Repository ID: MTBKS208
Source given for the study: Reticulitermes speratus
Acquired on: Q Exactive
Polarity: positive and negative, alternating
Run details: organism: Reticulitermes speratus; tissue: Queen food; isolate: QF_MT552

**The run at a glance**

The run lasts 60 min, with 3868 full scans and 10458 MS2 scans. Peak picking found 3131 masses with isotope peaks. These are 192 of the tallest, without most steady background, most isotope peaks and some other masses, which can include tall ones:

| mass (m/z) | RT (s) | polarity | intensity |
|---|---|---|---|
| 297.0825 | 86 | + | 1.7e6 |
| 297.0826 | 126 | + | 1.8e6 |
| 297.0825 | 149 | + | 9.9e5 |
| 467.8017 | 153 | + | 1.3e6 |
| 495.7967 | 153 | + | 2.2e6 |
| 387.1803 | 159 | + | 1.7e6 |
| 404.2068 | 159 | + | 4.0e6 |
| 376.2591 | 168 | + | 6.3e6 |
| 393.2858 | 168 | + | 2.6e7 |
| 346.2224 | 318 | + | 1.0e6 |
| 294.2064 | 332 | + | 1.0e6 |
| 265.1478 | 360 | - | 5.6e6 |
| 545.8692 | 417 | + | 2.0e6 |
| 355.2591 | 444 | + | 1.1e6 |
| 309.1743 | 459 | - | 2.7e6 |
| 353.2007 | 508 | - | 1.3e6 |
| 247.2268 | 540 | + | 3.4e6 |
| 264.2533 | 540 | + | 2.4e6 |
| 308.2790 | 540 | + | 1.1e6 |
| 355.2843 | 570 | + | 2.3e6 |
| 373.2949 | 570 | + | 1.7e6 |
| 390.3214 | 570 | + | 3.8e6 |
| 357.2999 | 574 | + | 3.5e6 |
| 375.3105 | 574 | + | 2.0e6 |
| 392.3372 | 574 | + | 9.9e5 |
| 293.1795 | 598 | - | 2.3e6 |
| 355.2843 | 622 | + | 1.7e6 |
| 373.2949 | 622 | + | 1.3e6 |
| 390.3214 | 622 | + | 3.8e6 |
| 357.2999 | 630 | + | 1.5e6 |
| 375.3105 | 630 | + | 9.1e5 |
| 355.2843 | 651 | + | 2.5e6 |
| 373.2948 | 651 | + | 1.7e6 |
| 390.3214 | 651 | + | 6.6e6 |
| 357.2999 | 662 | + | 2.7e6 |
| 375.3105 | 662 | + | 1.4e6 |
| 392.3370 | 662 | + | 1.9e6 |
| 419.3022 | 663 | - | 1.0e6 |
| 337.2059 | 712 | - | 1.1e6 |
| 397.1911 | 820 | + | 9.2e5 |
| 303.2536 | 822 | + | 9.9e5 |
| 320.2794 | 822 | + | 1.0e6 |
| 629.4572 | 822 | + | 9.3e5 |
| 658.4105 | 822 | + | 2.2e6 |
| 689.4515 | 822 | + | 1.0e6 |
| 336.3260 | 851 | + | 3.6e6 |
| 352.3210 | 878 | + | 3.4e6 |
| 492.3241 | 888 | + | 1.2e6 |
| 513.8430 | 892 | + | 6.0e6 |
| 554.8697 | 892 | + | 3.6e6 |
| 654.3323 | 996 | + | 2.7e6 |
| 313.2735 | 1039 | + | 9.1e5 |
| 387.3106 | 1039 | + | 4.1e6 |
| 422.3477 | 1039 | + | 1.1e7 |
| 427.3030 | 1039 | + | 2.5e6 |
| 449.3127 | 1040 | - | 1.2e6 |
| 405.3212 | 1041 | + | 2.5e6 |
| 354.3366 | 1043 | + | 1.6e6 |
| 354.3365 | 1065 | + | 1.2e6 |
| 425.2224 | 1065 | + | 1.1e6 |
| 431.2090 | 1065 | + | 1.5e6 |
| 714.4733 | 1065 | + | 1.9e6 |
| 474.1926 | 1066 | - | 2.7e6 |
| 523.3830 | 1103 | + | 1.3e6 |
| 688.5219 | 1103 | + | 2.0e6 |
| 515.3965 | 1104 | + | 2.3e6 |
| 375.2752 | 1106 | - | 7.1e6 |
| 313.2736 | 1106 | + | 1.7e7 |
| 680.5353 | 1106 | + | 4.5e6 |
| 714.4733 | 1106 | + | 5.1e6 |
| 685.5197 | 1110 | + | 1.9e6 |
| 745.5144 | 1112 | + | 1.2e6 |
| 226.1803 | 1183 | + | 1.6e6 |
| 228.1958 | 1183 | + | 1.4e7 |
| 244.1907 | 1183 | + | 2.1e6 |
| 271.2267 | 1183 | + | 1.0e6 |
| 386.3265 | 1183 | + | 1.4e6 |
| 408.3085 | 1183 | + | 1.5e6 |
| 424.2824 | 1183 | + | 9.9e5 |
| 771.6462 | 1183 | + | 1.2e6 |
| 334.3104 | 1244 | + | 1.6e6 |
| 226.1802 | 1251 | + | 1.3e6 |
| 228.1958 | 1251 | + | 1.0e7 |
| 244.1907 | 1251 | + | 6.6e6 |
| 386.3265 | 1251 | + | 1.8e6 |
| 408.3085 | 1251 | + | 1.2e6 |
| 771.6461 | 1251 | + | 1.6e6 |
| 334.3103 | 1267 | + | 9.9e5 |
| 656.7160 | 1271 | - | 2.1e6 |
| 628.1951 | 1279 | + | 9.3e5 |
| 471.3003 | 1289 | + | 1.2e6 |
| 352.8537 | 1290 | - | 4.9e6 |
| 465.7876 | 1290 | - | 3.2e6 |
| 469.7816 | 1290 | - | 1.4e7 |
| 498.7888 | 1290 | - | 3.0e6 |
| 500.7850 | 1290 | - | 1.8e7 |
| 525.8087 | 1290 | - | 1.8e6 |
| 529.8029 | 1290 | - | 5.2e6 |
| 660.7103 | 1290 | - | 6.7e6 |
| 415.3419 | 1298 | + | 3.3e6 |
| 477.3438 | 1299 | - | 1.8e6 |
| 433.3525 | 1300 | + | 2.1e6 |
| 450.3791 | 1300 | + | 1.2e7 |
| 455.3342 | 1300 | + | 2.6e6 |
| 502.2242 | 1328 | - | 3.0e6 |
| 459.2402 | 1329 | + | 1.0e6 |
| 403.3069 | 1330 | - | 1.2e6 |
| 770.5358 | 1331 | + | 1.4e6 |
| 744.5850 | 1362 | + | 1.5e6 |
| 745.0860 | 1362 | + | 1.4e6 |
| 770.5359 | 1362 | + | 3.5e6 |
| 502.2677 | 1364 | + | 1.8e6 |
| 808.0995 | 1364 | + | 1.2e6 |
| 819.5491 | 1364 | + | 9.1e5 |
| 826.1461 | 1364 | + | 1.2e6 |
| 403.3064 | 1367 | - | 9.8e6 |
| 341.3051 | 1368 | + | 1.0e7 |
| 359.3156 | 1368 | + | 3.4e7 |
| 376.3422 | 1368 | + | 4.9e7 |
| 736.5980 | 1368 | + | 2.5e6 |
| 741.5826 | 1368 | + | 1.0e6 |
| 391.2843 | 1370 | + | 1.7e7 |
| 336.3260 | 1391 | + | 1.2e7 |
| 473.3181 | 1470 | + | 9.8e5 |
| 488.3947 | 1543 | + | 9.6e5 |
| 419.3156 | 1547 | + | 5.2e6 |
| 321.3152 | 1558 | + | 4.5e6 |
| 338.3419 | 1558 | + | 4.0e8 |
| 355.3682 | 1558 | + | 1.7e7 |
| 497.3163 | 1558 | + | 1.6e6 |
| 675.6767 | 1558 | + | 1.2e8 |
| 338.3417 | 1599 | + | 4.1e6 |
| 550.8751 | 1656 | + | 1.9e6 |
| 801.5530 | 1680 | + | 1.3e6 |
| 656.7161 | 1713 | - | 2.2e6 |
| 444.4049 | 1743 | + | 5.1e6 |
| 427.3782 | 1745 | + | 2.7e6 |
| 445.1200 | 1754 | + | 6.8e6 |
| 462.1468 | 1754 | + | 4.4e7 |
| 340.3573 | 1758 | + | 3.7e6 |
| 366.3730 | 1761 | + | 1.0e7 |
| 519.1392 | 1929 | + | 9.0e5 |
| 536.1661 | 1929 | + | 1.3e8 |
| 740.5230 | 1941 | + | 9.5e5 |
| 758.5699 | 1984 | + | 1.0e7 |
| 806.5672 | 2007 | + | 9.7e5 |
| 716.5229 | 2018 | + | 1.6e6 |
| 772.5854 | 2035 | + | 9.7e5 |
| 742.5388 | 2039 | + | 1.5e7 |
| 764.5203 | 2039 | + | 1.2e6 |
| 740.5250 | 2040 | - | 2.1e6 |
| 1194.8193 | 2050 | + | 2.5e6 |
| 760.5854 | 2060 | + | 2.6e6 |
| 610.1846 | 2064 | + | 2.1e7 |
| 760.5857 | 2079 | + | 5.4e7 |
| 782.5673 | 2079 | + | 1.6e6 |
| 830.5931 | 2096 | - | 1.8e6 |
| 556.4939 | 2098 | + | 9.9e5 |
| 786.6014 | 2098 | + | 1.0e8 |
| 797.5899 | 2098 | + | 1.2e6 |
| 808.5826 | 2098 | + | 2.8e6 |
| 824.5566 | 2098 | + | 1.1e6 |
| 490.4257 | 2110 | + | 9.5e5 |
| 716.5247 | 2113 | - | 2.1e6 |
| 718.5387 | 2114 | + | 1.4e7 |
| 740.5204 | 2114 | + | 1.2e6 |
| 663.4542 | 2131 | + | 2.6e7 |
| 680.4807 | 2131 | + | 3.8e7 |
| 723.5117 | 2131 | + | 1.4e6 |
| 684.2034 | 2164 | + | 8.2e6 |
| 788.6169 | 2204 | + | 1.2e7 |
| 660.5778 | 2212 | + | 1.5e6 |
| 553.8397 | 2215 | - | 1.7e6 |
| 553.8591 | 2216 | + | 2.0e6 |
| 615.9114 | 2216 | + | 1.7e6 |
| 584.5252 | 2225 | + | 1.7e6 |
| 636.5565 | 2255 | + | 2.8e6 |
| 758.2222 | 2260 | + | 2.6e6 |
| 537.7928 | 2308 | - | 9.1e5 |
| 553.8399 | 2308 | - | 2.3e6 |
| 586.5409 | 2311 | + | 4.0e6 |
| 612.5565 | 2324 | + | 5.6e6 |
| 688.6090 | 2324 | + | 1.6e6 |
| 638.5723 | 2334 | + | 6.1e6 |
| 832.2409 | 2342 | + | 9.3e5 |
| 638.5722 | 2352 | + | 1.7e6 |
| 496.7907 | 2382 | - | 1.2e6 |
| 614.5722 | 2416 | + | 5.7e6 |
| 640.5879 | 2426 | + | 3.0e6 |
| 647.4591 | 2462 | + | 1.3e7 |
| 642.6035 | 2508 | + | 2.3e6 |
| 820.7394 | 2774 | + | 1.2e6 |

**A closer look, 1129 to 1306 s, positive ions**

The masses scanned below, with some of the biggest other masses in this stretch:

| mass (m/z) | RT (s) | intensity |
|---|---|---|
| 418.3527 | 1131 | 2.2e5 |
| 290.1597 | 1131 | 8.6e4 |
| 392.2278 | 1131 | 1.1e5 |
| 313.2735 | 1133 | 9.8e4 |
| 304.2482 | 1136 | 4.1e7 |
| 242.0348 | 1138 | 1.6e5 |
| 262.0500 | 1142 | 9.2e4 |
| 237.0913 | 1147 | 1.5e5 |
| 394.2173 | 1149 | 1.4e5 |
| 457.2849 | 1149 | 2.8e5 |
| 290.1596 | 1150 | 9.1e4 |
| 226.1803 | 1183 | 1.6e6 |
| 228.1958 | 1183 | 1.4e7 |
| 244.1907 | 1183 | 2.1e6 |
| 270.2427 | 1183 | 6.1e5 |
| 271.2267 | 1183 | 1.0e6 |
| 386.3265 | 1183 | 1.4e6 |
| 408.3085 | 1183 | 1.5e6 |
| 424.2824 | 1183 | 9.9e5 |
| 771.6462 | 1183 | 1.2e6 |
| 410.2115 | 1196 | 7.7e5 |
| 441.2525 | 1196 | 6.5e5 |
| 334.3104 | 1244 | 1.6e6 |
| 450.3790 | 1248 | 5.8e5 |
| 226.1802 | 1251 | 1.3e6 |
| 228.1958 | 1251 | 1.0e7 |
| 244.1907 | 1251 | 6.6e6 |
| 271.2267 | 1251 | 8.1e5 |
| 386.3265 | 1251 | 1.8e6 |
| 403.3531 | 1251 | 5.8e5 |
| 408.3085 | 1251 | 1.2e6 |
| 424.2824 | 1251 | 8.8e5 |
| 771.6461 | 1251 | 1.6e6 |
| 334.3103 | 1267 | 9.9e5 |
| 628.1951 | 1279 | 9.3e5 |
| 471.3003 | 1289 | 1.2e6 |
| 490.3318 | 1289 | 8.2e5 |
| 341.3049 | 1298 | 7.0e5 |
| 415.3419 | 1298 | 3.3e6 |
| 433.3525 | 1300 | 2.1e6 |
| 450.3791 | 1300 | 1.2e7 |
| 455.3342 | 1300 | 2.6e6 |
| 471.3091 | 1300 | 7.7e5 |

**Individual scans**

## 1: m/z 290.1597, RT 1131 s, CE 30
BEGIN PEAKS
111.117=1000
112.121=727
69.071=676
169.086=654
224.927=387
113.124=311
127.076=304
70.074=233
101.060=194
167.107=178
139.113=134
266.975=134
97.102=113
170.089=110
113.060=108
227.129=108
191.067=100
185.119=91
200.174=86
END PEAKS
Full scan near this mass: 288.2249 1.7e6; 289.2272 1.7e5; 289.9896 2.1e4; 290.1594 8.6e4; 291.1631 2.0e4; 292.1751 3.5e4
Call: Ion formula probably C13H24NO6+. (p = 0.64).
Assigned peaks:
  69.071 C5H9+
  97.102 C7H13+ (loss of C6H11NO6)
  101.060 C5H9O2+ (loss of C8H15NO4)
  111.117 C8H15+ (loss of C5H9NO6)
  113.060 C6H9O2+ (loss of C7H15NO4)
  127.076 C7H11O2+ (loss of C6H13NO4)
  139.113 C9H15O+ (loss of C4H9NO5)
  167.107 C10H15O2+ (loss of C3H9NO4)
  169.086 C9H13O3+ (loss of C4H11NO3)
  227.129 C12H19O4+ (loss of CH5NO2)

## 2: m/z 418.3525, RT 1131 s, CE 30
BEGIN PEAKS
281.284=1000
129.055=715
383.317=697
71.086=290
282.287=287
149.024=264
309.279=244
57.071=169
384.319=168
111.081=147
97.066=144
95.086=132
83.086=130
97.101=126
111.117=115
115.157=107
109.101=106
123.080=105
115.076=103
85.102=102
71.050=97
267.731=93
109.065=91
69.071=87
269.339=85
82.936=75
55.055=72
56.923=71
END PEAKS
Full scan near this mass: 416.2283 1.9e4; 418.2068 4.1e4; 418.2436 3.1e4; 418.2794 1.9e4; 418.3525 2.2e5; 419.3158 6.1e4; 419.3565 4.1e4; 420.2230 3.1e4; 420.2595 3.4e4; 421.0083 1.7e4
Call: Ion formula probably C23H48NO5+.
Assigned peaks:
  55.055 C4H7+
  57.071 C4H9+
  69.071 C5H9+
  71.050 C4H7O+
  71.086 C5H11+
  83.086 C6H11+
  85.102 C6H13+
  95.086 C7H11+
  97.066 C6H9O+
  97.101 C7H13+
  109.065 C7H9O+
  109.101 C8H13+
  111.081 C7H11O+
  111.117 C8H15+
  115.076 C6H11O2+
  123.080 C8H11O+
  129.055 C6H9O3+
  281.284 C19H37O+ (loss of C4H11NO4)
  309.279 C20H37O2+
  383.317 C23H43O4+ (loss of H2O + NH3)

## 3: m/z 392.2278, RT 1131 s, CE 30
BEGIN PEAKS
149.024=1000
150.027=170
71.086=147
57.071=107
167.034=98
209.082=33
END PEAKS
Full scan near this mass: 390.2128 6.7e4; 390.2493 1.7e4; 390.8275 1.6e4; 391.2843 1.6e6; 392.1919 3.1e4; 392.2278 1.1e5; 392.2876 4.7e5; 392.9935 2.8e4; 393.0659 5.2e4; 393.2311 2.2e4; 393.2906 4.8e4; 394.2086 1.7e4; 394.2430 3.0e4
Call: Ion formula probably C18H34NO8+. The call may need more than this one scan. (p = 0.73) The spectrum may be mixed.
Assigned peaks:
  57.071 C4H9+
  71.086 C5H11+
  149.024 C8H5O3+
  167.034 C8H7O4+

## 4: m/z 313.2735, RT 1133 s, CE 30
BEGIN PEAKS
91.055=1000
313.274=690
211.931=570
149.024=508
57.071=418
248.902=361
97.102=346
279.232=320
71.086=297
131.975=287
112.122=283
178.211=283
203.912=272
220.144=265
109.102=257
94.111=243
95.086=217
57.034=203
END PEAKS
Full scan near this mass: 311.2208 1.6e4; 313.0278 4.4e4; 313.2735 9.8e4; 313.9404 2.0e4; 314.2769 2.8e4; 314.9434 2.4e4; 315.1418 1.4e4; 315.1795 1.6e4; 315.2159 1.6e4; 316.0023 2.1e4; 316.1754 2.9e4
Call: Ion formula probably C19H37O3+.

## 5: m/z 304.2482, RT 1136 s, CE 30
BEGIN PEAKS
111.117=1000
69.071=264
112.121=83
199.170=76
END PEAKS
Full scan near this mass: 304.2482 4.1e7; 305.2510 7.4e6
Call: Likely 2,2,4-Trimethyl-1,3-pentadienol diisobutyrate, CC(C)C(=O)OCC(C)(C)C(OC(=O)C(C)C)C(C)C (C16H30O4, [M+NH4]+). (p = 0.87).
Ranked candidates for C16H30O4 [M+NH4]+:
  2,2,4-Trimethyl-1,3-pentadienol diisobutyrate, CC(C)C(=O)OCC(C)(C)C(OC(=O)C(C)C)C(C)C 87%
  (3-butanoyloxy-2,2,4-trimethylpentyl) butanoate, CCCC(=O)OCC(C)(C)C(OC(=O)CCC)C(C)C 4%
  something else 9%
Assigned peaks:
  69.071 C5H9+
  111.117 C8H15+ (loss of C8H19NO4)
  199.170 C12H23O2+ (loss of C4H11NO2)

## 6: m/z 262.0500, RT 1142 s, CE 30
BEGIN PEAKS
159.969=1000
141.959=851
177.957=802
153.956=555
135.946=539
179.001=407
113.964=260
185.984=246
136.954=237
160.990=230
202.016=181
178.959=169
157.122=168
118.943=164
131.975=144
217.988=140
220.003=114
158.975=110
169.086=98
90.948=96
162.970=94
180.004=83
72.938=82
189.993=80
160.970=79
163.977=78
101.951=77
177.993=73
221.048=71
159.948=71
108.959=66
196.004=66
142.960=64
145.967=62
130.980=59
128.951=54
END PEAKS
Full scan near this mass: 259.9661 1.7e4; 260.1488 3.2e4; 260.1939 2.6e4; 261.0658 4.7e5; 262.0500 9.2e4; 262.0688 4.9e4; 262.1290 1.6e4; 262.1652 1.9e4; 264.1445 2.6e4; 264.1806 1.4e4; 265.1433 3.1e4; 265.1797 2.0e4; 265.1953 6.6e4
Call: Reads as inorganic or metal-containing ion. (p = 0.80)

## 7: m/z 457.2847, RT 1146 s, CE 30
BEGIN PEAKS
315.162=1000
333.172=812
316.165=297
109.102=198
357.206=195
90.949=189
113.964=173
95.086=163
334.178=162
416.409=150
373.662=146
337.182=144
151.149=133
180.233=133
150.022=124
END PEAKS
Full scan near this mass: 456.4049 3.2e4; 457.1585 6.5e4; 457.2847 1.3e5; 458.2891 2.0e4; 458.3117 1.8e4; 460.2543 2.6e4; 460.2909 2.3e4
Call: Tentative formulas, best first: C22H41N4O4S+, score 0.43; C30H37N2O2+, score 0.17.

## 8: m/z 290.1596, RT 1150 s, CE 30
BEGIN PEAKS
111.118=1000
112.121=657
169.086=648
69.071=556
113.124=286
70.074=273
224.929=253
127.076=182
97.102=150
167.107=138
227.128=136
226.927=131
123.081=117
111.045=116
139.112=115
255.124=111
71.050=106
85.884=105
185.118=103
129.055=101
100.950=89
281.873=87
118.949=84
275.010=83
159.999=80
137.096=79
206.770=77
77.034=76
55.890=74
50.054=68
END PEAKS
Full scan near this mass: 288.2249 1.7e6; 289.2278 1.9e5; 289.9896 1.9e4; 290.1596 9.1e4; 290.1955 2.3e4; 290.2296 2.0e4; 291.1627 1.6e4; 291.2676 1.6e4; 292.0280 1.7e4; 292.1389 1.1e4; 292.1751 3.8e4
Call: Ion formula probably C13H24NO6+. (p = 0.64).
Assigned peaks:
  69.071 C5H9+
  71.050 C4H7O+
  97.102 C7H13+ (loss of C6H11NO6)
  111.045 C6H7O2+ (loss of C7H17NO4)
  111.118 C8H15+ (loss of C5H9NO6)
  123.081 C8H11O+ (loss of C5H13NO5)
  127.076 C7H11O2+ (loss of C6H13NO4)
  129.055 C6H9O3+ (loss of C7H15NO3)
  137.096 C9H13O+ (loss of C4H11NO5)
  139.112 C9H15O+ (loss of C4H9NO5)
  167.107 C10H15O2+ (loss of C3H9NO4)
  169.086 C9H13O3+ (loss of C4H11NO3)
  185.118 C10H17O3+ (loss of C3H7NO3)
  227.128 C12H19O4+ (loss of CH5NO2)
  255.124 C13H19O5+ (loss of H2O + NH3)

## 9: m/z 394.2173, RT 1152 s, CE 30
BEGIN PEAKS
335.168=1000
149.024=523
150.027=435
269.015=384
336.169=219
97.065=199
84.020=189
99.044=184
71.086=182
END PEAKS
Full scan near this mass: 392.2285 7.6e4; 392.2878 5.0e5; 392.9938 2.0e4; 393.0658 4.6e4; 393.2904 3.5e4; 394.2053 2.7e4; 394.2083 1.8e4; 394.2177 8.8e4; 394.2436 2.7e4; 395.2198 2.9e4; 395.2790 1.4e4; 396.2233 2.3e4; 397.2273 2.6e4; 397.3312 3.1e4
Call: Unknown.

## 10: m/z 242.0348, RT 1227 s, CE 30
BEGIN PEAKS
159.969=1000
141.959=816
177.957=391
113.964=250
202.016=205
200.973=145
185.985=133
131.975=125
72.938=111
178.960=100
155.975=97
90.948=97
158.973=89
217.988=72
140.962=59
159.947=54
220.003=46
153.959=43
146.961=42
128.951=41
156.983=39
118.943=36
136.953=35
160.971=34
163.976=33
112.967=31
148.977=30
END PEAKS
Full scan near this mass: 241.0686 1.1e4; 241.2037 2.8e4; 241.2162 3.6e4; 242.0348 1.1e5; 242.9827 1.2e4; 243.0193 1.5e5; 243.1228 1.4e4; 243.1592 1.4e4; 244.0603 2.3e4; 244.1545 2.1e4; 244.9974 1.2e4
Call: Reads as inorganic or metal-containing ion. (p = 0.80)

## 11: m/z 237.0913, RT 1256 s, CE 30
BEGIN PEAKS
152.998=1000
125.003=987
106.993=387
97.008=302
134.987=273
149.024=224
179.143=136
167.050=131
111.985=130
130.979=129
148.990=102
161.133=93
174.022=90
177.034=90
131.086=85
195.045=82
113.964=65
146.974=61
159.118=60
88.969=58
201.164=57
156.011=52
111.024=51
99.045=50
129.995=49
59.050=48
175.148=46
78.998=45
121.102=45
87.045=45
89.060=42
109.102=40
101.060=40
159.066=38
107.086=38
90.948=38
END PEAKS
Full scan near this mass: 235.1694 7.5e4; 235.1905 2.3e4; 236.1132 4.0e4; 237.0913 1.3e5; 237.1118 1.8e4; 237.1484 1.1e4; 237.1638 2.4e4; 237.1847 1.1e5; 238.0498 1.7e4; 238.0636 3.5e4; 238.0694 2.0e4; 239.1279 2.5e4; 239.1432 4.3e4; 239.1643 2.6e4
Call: No confident match or formula. The spectrum may be mixed.

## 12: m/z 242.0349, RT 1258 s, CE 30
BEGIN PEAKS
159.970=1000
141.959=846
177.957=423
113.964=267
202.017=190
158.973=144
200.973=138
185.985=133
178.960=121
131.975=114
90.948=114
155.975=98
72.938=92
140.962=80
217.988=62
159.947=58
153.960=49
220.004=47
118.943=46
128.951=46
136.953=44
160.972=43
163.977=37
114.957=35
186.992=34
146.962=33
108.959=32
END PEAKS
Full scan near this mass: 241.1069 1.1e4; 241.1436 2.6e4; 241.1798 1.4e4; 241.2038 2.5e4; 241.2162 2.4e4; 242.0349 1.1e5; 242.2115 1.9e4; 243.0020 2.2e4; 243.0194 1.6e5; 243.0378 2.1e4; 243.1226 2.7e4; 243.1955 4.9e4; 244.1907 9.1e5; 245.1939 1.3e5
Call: Reads as inorganic or metal-containing ion. (p = 0.80)

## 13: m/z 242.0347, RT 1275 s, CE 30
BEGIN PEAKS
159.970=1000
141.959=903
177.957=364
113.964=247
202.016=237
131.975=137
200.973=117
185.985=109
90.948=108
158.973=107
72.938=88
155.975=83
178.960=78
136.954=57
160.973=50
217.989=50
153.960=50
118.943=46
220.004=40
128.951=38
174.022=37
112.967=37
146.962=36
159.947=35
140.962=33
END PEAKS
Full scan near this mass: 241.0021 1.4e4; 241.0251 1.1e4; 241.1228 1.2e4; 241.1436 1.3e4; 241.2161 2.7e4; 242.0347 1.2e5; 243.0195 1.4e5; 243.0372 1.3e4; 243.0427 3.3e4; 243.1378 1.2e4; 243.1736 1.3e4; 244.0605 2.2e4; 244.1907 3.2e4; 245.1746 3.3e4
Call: Reads as inorganic or metal-containing ion. (p = 0.80)

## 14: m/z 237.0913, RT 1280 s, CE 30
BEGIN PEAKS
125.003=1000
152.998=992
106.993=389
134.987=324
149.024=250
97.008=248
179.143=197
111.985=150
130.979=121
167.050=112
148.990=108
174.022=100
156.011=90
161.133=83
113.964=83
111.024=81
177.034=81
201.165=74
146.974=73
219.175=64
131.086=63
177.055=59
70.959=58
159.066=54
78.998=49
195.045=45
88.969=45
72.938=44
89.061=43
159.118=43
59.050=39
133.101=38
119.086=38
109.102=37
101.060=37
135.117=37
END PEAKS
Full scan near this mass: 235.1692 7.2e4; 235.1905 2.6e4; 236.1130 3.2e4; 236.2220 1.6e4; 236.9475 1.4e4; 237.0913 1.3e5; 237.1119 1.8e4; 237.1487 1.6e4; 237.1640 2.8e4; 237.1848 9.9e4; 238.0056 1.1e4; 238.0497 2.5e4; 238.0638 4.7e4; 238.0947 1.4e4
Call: No annotation. The spectrum may be mixed.

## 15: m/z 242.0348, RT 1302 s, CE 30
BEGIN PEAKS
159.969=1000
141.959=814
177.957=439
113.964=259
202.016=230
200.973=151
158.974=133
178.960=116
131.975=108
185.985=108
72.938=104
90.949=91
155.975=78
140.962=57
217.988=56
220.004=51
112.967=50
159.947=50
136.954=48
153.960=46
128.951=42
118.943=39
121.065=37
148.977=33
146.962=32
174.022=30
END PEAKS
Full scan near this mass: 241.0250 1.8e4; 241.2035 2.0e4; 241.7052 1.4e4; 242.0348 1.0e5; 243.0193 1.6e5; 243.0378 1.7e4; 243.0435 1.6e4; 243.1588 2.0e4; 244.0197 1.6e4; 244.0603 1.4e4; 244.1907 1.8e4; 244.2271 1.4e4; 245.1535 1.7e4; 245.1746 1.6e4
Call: Reads as inorganic or metal-containing ion. (p = 0.80)

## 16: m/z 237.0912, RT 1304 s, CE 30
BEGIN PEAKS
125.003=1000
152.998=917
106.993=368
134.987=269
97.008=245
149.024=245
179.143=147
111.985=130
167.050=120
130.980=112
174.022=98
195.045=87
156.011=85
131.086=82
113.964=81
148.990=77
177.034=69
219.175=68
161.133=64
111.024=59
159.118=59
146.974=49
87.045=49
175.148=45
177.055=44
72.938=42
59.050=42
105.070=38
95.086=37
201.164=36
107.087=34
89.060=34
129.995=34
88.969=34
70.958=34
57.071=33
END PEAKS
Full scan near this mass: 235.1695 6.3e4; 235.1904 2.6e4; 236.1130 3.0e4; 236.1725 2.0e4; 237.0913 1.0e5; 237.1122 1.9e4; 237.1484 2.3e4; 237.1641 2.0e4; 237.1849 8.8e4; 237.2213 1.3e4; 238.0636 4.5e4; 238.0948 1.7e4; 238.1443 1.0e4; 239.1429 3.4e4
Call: Unassigned. The spectrum may be mixed.

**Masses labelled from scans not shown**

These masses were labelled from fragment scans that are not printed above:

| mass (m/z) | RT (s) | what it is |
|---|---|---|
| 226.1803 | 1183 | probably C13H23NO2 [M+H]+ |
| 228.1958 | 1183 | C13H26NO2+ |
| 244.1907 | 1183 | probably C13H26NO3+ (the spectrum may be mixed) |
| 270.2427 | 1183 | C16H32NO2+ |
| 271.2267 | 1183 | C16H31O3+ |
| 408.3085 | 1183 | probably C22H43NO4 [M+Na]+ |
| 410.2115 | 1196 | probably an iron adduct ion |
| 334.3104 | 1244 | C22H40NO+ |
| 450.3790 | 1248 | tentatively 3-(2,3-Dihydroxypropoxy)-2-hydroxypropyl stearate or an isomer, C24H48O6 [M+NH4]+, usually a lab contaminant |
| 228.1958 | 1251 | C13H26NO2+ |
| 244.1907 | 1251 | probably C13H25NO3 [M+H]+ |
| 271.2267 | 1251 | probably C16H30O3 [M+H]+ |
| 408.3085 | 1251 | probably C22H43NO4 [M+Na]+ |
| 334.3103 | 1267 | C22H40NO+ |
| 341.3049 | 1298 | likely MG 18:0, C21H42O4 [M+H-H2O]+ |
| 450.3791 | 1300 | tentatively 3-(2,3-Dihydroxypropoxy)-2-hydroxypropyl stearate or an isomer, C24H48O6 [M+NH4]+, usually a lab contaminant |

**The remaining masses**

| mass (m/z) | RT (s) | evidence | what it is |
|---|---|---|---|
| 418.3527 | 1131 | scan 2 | tentatively C23H48NO5+ |
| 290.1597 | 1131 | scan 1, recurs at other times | tentatively C13H24NO6+ (perhaps background, or a peak's tail) |
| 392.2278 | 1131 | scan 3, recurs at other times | tentatively C18H34NO8+ (the spectrum may be mixed) (perhaps background, or a peak's tail) |
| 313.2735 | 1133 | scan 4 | tentatively C19H37O3+ |
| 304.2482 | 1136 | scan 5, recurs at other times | likely 2,2,4-Trimethyl-1,3-pentadienol diisobutyrate, C16H30O4 [M+NH4]+, usually a lab contaminant (perhaps background, or a peak's tail) |
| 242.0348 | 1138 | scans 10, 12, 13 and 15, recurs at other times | probably an inorganic or metal-containing ion (perhaps background, or a peak's tail) |
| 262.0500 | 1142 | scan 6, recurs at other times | probably an inorganic or metal-containing ion (perhaps background, or a peak's tail) |
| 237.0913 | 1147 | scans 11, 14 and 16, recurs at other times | unlabelled (perhaps background, or a peak's tail) |
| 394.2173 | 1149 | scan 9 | unlabelled |
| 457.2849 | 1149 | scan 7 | unlabelled |
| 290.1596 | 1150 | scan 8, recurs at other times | tentatively C13H24NO6+ (perhaps background, or a peak's tail) |
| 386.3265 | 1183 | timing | probably [M+H]+ of the molecule that gives 408.3085 (C22H43NO4) |
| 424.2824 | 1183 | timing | probably [M+K]+ of the molecule that gives 408.3085 (C22H43NO4) |
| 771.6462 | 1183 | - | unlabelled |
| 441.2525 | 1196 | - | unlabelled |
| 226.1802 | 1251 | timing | probably [M+H-H2O]+ of the molecule that gives 244.1907 (C13H25NO3) |
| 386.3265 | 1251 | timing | probably [M+H]+ of the molecule that gives 408.3085 (C22H43NO4) |
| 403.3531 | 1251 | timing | probably [M+NH4]+ of the molecule that gives 408.3085 (C22H43NO4) |
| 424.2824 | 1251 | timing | probably [M+K]+ of the molecule that gives 408.3085 (C22H43NO4) |
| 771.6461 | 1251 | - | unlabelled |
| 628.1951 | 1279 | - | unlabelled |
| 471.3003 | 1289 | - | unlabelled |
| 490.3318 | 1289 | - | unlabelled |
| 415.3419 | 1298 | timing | probably [M+H-H2O]+ of the molecule that gives 450.3791 (C24H48O6), usually a lab contaminant |
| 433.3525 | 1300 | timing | probably [M+H]+ of the molecule that gives 450.3791 (C24H48O6), usually a lab contaminant |
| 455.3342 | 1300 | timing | probably [M+Na]+ of the molecule that gives 450.3791 (C24H48O6), usually a lab contaminant |
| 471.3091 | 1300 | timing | probably [M+K]+ of the molecule that gives 450.3791 (C24H48O6), usually a lab contaminant |

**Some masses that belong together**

- At 1183 s, 3 masses probably come from one molecule, C22H43NO4: 408.3085 [M+Na]+, 386.3265 [M+H]+ and 424.2824 [M+K]+.
- At 1251 s, 2 masses probably come from one molecule, C13H25NO3: 244.1907 [M+H]+ and 226.1802 [M+H-H2O]+.
- At 1251 s, 4 masses probably come from one molecule, C22H43NO4: 408.3085 [M+Na]+, 386.3265 [M+H]+, 403.3531 [M+NH4]+ and 424.2824 [M+K]+.
- At 1300 s, 5 masses probably come from one molecule, tentatively 3-(2,3-Dihydroxypropoxy)-2-hydroxypropyl stearate or an isomer (C24H48O6), usually a lab contaminant: 450.3791 [M+NH4]+, 433.3525 [M+H]+, 455.3342 [M+Na]+, 471.3091 [M+K]+ and 415.3419 [M+H-H2O]+.